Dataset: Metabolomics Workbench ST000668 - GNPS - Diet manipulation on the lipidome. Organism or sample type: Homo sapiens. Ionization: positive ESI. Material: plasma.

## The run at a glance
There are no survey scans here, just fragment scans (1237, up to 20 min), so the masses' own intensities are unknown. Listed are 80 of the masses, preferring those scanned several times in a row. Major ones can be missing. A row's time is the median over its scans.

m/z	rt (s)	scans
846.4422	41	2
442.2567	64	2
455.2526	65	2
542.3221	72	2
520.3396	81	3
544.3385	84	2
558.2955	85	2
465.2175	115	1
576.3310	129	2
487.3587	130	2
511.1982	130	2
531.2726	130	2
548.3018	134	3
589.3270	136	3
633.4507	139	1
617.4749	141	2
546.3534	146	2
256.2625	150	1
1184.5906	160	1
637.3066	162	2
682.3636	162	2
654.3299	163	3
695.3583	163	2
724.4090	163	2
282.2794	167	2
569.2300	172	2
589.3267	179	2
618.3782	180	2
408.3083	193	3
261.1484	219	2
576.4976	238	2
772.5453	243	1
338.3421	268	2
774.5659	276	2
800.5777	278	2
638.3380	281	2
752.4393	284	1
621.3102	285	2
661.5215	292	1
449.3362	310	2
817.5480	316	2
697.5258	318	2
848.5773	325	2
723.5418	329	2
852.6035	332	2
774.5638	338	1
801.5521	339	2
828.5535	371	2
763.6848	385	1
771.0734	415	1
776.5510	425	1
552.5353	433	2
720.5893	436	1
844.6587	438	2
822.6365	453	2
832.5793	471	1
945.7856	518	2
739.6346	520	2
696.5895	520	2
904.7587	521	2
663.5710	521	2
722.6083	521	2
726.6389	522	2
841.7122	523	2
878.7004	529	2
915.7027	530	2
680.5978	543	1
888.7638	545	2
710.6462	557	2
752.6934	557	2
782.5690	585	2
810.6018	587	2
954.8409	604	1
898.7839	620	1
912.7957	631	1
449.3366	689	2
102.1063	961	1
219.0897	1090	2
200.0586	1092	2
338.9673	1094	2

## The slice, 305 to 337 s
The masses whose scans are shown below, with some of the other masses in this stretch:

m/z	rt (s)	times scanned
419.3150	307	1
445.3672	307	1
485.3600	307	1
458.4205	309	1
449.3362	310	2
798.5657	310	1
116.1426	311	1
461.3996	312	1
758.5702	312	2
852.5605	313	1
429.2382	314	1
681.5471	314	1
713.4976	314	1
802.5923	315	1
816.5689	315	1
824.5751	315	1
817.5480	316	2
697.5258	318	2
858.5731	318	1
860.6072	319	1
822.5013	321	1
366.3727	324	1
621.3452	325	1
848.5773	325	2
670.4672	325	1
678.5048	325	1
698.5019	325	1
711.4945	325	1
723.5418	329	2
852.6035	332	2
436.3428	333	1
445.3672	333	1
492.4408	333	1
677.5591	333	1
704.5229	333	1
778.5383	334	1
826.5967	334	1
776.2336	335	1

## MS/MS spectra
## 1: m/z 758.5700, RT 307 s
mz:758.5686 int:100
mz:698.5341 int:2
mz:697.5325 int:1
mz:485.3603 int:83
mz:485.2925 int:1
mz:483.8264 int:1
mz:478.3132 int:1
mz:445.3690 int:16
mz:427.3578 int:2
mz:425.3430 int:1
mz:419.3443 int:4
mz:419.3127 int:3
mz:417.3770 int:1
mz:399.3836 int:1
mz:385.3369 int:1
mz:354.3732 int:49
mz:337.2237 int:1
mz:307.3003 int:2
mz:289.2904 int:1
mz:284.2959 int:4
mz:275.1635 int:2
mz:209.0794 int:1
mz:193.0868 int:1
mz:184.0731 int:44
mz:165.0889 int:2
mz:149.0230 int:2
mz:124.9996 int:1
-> [M+H]+ of PC 34:2, C42H80NO8P (rule-based lipid annotation).
Fragment ions:
184.0731 C5H15NO4P+
284.2959 C18H38NO+
354.3732 C23H48NO+
445.3690 C29H49O3+
485.3603 C24H54O7P+
758.5686 C42H81NO8P+ precursor

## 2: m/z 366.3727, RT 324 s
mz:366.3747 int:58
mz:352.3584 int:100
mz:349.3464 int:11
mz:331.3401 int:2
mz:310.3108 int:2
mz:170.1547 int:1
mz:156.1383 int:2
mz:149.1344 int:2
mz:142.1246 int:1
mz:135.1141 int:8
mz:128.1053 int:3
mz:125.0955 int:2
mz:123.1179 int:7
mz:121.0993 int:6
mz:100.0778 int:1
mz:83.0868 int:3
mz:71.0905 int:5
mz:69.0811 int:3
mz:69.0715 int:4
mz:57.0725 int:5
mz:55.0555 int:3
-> A weak lead: FA 24:1 amide, C24H47NO, [M+H]+. A better scan would help confirm this. Confidence 0.69.
Fragment ions:
349.3464 C24H45O+ (loss of NH3)
352.3584 C23H46NO+ (loss of CH2)
366.3747 C24H48NO+ precursor

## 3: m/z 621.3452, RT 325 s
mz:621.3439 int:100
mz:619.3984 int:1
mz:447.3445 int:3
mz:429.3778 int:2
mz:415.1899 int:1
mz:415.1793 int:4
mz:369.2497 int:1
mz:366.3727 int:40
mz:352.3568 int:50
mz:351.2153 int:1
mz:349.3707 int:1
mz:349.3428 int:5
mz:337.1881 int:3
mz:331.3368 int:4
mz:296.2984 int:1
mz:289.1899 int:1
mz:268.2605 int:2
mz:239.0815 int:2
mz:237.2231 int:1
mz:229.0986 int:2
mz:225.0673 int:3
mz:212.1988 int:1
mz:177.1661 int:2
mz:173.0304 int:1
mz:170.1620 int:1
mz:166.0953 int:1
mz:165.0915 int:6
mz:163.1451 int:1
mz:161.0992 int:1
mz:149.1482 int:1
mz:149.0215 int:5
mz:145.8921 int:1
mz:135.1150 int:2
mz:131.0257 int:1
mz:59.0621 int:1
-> Reads as siloxane background ion. A better scan would help confirm this. Confidence 0.93.

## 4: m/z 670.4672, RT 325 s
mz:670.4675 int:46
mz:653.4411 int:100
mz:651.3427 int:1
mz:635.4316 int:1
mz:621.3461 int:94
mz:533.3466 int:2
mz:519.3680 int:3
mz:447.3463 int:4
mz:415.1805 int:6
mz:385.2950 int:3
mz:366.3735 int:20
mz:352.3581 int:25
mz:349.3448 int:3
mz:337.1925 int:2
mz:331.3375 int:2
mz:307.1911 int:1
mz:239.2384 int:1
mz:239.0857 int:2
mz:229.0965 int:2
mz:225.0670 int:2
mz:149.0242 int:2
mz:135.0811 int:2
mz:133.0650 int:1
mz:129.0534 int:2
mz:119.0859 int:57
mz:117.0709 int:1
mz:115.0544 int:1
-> Best ion formula, uncertain: C40H64NO7+. A better scan would help confirm this. Confidence 0.75.
Fragment ions:
119.0859 C9H11+
352.3581 C23H46NO+
366.3735 C24H48NO+
653.4411 C40H61O7+ (loss of NH3)
670.4675 C40H64NO7+ precursor

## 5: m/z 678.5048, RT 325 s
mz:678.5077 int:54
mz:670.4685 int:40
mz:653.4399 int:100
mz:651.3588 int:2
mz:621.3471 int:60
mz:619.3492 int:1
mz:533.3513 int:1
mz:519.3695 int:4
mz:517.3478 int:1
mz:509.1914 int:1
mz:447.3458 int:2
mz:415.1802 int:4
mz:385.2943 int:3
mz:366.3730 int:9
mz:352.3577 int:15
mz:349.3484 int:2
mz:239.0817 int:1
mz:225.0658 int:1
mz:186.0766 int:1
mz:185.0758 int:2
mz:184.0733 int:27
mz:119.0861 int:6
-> Composition C36H73NO8P+; not identified further. Much of the strong signal is not assigned to this ion.

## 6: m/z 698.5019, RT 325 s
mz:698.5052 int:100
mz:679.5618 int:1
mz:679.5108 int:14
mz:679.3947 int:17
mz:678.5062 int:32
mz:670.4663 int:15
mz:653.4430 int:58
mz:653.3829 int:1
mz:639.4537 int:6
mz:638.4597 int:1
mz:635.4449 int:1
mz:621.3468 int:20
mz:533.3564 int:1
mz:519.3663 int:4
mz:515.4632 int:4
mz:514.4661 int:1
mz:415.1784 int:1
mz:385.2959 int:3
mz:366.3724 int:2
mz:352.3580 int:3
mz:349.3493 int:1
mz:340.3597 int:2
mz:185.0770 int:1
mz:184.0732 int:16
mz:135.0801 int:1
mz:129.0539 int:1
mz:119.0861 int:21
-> Precursor loses C2H7N to 653.4430. By mass alone: 119.0861 C9H11+. Formula: undetermined. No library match.

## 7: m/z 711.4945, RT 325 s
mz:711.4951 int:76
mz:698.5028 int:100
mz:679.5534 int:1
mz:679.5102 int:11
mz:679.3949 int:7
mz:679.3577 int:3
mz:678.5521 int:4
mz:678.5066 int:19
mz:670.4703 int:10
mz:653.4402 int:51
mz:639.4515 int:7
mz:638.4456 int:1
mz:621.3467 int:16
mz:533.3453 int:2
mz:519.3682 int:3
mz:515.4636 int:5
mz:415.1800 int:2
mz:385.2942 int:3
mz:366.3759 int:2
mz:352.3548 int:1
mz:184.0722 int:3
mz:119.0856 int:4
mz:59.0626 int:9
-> Best ion formula, uncertain: C40H72O8P+. Another ion of the same compound would help confirm this. Much of the strong signal is not assigned to this ion.

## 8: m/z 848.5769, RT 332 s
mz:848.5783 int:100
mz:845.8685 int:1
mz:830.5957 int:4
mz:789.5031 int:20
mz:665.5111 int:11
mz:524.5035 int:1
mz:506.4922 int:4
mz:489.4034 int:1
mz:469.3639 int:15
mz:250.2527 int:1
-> C46H84NNaO9P+; most likely C46H84NO9P as [M+Na]+. No structure assigned. Confidence 0.85. Class: Glycerophospholipids.
Fragment ions:
250.2527 C17H32N+
789.5031 C43H75NaO9P+ (loss of C3H9N)
848.5783 C46H84NNaO9P+ precursor

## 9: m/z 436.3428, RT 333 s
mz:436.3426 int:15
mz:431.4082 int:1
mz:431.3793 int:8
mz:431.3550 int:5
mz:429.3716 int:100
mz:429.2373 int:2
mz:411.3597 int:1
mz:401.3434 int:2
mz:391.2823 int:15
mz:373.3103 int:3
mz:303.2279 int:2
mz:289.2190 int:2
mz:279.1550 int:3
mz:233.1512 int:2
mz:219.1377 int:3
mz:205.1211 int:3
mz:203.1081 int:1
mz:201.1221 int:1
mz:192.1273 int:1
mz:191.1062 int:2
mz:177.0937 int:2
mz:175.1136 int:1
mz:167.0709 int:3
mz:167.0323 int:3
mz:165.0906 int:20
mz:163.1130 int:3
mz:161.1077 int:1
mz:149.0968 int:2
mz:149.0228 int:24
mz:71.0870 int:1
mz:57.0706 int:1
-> Best ion formula, uncertain: C26H46NO4+. This spectrum alone may not be enough to confirm it. Much of the strong signal is not assigned to this ion.

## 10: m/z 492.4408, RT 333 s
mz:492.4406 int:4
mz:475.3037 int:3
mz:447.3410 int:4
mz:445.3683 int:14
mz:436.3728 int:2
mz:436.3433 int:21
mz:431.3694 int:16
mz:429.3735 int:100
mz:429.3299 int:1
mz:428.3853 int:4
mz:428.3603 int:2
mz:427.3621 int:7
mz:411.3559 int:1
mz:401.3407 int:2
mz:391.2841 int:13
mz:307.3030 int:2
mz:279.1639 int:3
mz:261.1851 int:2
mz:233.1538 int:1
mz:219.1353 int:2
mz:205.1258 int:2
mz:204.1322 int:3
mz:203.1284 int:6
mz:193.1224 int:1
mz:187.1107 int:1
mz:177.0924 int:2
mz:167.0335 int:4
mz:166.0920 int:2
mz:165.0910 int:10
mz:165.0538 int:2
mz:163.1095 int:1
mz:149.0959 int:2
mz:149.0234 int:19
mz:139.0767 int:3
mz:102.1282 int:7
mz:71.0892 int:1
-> By mass alone: 102.1282 C6H16N+. Ranked ion formulas (unconfirmed): C31H58NO3+, score 0.15. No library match.

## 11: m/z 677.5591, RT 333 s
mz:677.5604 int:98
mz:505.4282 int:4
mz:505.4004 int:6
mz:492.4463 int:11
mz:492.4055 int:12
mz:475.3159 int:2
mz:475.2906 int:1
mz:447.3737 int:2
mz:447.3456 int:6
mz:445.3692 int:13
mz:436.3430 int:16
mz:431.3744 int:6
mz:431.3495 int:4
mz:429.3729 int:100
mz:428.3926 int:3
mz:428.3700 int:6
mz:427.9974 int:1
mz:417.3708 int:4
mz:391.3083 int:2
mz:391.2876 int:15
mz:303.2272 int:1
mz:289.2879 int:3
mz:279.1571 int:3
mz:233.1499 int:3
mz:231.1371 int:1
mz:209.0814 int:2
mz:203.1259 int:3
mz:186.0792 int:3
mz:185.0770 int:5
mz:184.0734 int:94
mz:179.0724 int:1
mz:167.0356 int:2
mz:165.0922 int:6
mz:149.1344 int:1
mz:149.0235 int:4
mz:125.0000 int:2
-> Fragments are those of a sphingomyelin. Mass fits SM 32:0;O2, C37H77N2O6P, as [M+H]+.
Fragment ions:
149.0235 C8H5O3+
184.0734 C5H15NO4P+
505.4004 C28H58O5P+
677.5604 C37H78N2O6P+ precursor

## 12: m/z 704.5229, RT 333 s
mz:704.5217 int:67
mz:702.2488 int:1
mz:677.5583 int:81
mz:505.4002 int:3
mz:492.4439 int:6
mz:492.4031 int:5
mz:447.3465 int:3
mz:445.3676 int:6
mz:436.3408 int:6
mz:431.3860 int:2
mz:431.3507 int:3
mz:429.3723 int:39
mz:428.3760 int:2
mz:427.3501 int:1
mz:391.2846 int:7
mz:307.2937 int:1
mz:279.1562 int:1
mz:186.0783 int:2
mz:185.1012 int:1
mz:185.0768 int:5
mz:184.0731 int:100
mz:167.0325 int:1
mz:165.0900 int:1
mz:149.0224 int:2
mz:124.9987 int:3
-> Lipid: PC 30:1 (C38H74NO8P, [M+H]+). Only the total of carbons and double bonds is known.
Fragment ions:
184.0731 C5H15NO4P+
436.3408 C26H46NO4+
492.4031 C30H54NO4+
492.4439 C31H58NO3+
704.5217 C38H75NO8P+ precursor

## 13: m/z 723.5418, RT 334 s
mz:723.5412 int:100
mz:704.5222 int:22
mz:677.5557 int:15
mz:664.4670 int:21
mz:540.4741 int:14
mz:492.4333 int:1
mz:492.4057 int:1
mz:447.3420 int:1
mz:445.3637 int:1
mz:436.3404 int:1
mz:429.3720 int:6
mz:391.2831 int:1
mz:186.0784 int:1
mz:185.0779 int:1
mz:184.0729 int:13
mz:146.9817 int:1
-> Probably SM 34:2;O2, C39H77N2O6P, as [M+Na]+. A better scan would help confirm this. Confidence 0.84.
Fragment ions:
664.4670 C36H68NNaO6P+ (loss of C3H9N)
723.5412 C39H77N2NaO6P+ precursor

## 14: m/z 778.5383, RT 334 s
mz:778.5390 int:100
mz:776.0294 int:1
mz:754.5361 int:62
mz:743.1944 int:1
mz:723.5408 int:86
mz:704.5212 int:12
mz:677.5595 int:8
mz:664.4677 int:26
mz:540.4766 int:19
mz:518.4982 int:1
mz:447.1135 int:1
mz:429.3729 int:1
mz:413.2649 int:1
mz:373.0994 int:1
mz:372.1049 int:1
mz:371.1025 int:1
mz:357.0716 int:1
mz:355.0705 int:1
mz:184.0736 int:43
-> phosphatidylcholine; PC 36:6; C44H76NO8P; [M+H]+. Only the total of carbons and double bonds is known.
Fragment ions:
184.0736 C5H15NO4P+
540.4766 C36H62NO2+
664.4677 C38H67NO6P+
778.5390 C44H77NO8P+ precursor

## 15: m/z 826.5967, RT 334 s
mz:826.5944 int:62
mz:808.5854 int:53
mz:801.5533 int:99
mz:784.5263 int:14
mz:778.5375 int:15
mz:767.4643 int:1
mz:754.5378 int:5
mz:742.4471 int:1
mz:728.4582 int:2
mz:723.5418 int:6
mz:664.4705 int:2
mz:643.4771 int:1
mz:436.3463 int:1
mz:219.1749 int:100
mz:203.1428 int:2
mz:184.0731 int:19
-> A weak lead: PC 38:4;O, C46H84NO9P, [M+H]+. Another ion of the same compound would help confirm this. Confidence 0.61.
Fragment ions:
184.0731 C5H15NO4P+
219.1749 C15H23O+
754.5378 C42H77NO8P+ (loss of C4H8O)
778.5375 C44H77NO8P+
808.5854 C46H83NO8P+ (loss of H2O)
826.5944 C46H85NO9P+ precursor

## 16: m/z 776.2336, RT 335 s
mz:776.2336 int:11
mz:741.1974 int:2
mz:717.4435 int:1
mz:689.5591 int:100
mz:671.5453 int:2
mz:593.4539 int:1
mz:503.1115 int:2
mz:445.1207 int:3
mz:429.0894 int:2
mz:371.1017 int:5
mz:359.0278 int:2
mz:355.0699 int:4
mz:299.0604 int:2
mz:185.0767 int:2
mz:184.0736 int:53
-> Reads as siloxane background ion. A better scan would help confirm this. Confidence 0.93.

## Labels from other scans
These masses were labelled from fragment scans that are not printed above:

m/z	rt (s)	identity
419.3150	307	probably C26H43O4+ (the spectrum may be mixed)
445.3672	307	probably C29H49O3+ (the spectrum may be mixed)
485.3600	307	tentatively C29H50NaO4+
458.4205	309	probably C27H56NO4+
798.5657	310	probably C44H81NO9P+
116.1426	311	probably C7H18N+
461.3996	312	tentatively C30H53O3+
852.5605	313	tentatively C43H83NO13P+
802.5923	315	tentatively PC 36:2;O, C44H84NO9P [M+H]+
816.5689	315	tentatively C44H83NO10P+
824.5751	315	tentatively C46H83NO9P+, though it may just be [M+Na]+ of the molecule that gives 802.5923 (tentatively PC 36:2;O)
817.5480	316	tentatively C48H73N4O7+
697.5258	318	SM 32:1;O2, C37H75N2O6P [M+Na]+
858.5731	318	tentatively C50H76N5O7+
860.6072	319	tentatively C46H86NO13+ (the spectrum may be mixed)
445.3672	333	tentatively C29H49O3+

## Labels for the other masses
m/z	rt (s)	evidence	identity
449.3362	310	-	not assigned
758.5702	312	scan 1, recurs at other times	PC 34:2, C42H80NO8P [M+H]+ (perhaps background, or a peak's tail)
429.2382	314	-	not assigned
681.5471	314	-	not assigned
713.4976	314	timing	probably [M+K]+ of the molecule that gives 697.5258 (SM 32:1;O2)
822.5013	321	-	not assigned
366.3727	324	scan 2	tentatively FA 24:1 amide, C24H47NO [M+H]+, usually a lab contaminant
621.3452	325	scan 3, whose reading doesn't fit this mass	not assigned
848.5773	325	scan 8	probably C46H84NO9P [M+Na]+
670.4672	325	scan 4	tentatively C40H64NO7+
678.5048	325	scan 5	probably C36H73NO8P+ (the spectrum may be mixed)
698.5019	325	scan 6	not assigned
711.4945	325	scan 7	tentatively C40H72O8P+ (the spectrum may be mixed)
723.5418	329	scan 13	likely SM 34:2;O2, C39H77N2O6P [M+Na]+
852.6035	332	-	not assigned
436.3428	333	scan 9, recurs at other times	tentatively C26H46NO4+ (the spectrum may be mixed) (perhaps background, or a peak's tail)
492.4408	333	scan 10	not assigned
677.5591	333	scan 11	SM 32:0;O2, C37H77N2O6P [M+H]+
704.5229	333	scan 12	PC 30:1, C38H74NO8P [M+H]+
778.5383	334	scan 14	PC 36:6, C44H76NO8P [M+H]+
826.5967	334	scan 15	tentatively PC 38:4;O, C46H84NO9P [M+H]+
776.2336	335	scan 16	probably a siloxane background ion

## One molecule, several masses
- At 318 s, 2 masses probably come from one molecule, SM 32:1;O2 (C37H75N2O6P): 697.5258 [M+Na]+ and 713.4976 [M+K]+.